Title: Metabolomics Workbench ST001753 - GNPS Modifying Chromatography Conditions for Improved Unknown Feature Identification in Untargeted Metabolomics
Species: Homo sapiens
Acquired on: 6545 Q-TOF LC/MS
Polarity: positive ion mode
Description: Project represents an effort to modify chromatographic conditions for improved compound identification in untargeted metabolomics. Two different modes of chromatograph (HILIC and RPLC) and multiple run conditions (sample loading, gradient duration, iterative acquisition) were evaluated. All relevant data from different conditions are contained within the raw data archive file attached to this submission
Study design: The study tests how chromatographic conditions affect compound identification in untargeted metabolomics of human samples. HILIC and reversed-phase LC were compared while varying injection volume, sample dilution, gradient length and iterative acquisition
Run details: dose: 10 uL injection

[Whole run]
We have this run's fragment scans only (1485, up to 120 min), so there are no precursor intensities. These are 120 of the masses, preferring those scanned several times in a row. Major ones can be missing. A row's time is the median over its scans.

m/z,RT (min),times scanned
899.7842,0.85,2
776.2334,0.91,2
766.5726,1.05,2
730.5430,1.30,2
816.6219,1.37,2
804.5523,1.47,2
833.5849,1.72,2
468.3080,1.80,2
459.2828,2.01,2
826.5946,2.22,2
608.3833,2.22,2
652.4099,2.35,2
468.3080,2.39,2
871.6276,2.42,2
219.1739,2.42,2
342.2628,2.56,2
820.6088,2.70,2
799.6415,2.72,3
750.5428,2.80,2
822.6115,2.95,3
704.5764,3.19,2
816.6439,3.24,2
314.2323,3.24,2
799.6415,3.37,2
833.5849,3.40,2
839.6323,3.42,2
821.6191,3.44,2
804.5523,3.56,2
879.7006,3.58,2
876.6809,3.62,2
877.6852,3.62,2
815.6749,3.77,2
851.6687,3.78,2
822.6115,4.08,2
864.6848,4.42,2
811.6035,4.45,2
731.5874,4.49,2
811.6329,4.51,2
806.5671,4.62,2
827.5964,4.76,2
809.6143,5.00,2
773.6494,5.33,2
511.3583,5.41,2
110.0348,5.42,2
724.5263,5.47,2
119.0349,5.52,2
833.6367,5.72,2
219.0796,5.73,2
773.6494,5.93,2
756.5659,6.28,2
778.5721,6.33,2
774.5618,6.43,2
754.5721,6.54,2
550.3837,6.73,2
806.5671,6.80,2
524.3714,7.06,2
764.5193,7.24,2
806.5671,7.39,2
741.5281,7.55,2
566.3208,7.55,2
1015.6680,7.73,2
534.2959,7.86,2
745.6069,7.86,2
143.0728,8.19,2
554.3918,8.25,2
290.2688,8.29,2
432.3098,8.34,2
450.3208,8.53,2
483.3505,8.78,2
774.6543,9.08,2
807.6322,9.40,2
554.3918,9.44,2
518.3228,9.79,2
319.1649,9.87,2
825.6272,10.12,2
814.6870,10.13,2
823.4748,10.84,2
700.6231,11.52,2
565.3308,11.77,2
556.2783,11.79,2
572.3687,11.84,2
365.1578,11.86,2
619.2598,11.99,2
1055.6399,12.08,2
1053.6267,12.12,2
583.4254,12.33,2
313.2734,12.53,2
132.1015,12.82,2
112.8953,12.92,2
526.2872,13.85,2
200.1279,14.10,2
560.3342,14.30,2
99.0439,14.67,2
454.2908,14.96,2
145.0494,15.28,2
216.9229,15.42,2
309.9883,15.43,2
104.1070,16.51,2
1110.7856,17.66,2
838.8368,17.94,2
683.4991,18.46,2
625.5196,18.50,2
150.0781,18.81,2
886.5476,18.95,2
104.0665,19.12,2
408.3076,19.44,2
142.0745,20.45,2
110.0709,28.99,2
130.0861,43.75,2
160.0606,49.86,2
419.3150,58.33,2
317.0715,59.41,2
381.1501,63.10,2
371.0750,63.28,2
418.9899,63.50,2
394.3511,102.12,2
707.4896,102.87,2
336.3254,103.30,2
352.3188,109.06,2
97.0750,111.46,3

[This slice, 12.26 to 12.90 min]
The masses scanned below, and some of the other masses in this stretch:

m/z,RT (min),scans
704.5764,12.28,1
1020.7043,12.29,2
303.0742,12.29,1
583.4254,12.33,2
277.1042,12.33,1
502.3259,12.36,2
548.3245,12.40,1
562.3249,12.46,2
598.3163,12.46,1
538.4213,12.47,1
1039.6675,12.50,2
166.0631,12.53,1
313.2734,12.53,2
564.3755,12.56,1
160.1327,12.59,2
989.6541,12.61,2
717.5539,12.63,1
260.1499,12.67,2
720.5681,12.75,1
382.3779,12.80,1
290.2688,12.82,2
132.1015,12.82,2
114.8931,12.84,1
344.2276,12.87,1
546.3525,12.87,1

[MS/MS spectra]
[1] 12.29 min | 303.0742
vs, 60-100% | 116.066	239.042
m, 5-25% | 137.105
Best ion formula, uncertain: C13H16KN2O4+. This ion alone may not settle the call. (p = 0.51).
Peaks:
- 239.042 C8H12KN2O4+ (loss of C5H4)

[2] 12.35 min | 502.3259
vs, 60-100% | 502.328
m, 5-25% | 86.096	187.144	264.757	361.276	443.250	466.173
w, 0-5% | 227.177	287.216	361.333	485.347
A weak lead: LPC O-16:1, C24H50NO6P, [M+Na]+. (p = 0.57).
Peaks:
- 502.328 C24H50NNaO6P+ precursor
- 86.096 C5H12N+

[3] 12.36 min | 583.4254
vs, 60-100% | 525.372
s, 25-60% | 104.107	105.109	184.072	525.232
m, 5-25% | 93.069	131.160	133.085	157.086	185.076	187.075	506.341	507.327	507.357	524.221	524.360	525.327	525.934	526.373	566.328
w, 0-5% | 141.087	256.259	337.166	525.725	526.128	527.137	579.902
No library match. No formula scored well. Fragments with one fitting formula: 104.107 C5H14NO+, 93.069 C7H9+. Commonly read as 104.107 (choline), though other structures fit.

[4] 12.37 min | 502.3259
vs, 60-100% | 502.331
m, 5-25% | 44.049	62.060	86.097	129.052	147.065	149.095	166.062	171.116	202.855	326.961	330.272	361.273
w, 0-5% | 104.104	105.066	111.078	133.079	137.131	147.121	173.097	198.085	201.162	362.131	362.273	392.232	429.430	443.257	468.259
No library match. No formula scored well. Fragments with one fitting formula: 171.116 C13H15+, 62.060 C2H8NO+, 44.049 C2H6N+.

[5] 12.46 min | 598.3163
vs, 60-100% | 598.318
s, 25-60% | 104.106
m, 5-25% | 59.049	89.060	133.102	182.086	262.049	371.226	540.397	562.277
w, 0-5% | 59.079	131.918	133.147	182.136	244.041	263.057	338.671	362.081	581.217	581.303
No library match. No formula scored well. Fragments with one fitting formula: 104.106 C5H14NO+, 89.060 C4H9O2+, 59.049 C3H7O+. Commonly read as 104.106 (choline), 89.060 (polyethylene glycol unit), though other structures fit.

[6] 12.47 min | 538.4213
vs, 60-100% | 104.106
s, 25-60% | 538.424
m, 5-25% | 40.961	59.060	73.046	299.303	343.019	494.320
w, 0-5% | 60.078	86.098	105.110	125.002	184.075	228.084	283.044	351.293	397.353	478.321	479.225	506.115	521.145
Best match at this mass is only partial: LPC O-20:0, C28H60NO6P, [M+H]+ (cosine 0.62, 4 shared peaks). No formula scored well. Fragments with one fitting formula: 104.106 C5H14NO+, 59.060 C2H7N2+. Commonly read as 104.106 (choline), though other structures fit.

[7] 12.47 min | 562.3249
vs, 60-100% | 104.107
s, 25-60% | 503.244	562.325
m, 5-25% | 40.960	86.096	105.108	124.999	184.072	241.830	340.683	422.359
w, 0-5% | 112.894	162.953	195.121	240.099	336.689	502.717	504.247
Probably LPC 18:0, C26H54NO7P, as [M+K]+. This ion alone may not settle the call. (p = 0.71).
Peaks:
- 562.325 C26H54KNO7P+ precursor
- 104.107 C5H14NO+
- 86.096 C5H12N+

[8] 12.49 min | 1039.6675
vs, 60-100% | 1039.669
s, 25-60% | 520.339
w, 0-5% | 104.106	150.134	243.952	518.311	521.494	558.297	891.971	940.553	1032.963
Best ion formula, uncertain: C52H101N2O14P2+. This ion alone may not settle the call.

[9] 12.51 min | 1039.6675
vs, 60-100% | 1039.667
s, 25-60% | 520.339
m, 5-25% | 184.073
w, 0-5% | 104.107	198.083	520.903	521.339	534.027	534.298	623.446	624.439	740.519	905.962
Composition C52H101N2O14P2+; not identified further. This ion alone may not settle the call.

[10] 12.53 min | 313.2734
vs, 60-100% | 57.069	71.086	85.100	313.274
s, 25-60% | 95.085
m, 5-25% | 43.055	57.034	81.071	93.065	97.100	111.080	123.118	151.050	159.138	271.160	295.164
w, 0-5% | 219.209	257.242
A weak lead: MG 16:0, C19H38O4, [M+H-H2O]+. (p = 0.53).
Peaks:
- 313.274 C19H37O3+ precursor
- 159.138 C9H19O2+
- 111.080 C7H11O+
- 95.085 C7H11+
- 85.100 C6H13+
- 81.071 C6H9+
- 71.086 C5H11+
- 57.069 C4H9+
- 57.034 C3H5O+
- 43.055 C3H7+

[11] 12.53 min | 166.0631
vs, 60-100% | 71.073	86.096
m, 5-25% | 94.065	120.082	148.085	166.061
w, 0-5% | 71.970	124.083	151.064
Best ion formula, uncertain: C5H13NO3P+. This ion alone may not settle the call. (p = 0.83).
Peaks:
- 166.061 C5H13NO3P+ precursor
- 86.096 C5H12N+ (loss of HPO3)

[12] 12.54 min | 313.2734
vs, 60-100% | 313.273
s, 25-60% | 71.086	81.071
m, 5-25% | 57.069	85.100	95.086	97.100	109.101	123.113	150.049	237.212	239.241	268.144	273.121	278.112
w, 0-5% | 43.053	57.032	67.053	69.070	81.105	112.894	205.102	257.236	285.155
A weak lead: MG 16:0, C19H38O4, [M+H-H2O]+. This spectrum alone may not be enough to confirm it. (p = 0.53).
Peaks:
- 313.273 C19H37O3+ precursor
- 109.101 C8H13+
- 95.086 C7H11+
- 85.100 C6H13+
- 71.086 C5H11+
- 57.069 C4H9+

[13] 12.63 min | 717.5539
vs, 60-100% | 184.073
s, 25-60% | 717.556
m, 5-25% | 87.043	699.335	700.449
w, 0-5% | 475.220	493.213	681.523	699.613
Likely formula C39H77N2O7P ([M+H]+, ion C39H78N2O7P+). (p = 0.74).
Peaks:
- 717.556 C39H78N2O7P+ precursor
- 184.073 C5H15NO4P+
- 87.043 C4H7O2+

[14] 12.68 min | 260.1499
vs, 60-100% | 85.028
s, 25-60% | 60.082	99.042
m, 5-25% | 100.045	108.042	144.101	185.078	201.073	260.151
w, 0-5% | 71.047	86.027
acylcarnitine; CAR 5:1;O; C12H21NO5; [M+H]+.
Peaks:
- 260.151 C12H22NO5+ precursor
- 144.101 C7H14NO2+
- 85.028 C4H5O2+

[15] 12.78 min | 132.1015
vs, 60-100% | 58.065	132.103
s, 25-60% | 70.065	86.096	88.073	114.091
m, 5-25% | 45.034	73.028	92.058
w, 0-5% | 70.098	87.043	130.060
[M+H]+ of C6H13NO2; a weak lead is 4-(2-Hydroxyethyl)morpholine, OCCN1CCOCC1 or something close to it. (p = 0.53).
Peaks:
- 132.103 C6H14NO2+ precursor
- 114.091 C6H12NO+ (loss of H2O)
- 86.096 C5H12N+ (loss of CH2O2)
- 73.028 C3H5O2+ (loss of C3H9N)
- 70.065 C4H8N+ (loss of C2H6O2)
- 58.065 C3H8N+ (loss of C3H6O2)
- 45.034 C2H5O+ (loss of C4H9NO)

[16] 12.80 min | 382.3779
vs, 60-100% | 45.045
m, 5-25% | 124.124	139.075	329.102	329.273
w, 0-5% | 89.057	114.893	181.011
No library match. Ranked ion formulas (unconfirmed): C23H48N3O+ 0.54. If right, neutral C23H47N3O, [M+H]+.

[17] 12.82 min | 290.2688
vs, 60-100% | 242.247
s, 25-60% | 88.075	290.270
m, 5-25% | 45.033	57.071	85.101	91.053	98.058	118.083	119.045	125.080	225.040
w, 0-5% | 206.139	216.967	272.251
[M+H]+ of C16H35NO3; a weak lead is N,N-bis(2-hydroxyethyl)dodecan-1-amine oxide, CCCCCCCCCCCC[N+]([O-])(CCO)CCO or something close to it. This scan alone may not settle the call. (p = 0.62).
Peaks:
- 290.270 C16H36NO3+ precursor
- 242.247 C15H32NO+ (loss of CH4O2)
- 88.075 C4H10NO+
- 85.101 C6H13+
- 45.033 C2H5O+

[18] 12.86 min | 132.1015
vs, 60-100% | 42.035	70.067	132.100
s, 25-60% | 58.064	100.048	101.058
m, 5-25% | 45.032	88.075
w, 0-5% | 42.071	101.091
Likely formula C6H13NO2 ([M+H]+, ion C6H14NO2+).

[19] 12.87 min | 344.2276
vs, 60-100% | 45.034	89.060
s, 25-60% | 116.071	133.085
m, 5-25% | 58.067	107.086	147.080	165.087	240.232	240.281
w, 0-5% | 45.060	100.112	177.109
Composition C14H34NO8+; not identified further. (p = 0.99). Class: Organooxygen compounds.
Peaks:
- 147.080 C10H11O+
- 107.086 C8H11+
- 89.060 C4H9O2+
- 45.034 C2H5O+

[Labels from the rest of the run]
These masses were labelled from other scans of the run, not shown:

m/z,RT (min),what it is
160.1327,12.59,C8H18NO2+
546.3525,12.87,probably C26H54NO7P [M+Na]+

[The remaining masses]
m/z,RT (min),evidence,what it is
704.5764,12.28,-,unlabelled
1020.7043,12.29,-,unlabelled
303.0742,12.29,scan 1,tentatively C13H16KN2O4+
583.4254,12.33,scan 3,unlabelled
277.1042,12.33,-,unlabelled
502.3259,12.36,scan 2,"tentatively LPC O-16:1, C24H50NO6P [M+Na]+"
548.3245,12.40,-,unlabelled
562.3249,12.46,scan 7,"likely LPC 18:0, C26H54NO7P [M+K]+"
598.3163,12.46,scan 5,unlabelled
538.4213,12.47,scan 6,unlabelled
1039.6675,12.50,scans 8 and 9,tentatively C52H101N2O14P2+
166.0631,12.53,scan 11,tentatively C5H13NO3P+
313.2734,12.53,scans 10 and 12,"tentatively MG 16:0, C19H38O4 [M+H-H2O]+"
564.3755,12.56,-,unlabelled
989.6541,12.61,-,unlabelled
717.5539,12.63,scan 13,probably C39H77N2O7P [M+H]+
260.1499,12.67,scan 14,"CAR 5:1;O, C12H21NO5 [M+H]+"
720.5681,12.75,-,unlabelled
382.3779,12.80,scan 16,unlabelled
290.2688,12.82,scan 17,"tentatively N,N-bis(2-hydroxyethyl)dodecan-1-amine oxide or an isomer, C16H35NO3 [M+H]+, usually a lab contaminant"
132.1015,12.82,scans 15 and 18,"tentatively 4-(2-Hydroxyethyl)morpholine or an isomer, C6H13NO2 [M+H]+, usually a lab contaminant"
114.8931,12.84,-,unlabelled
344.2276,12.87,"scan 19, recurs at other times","C14H34NO8+ (perhaps background, or a peak's tail)"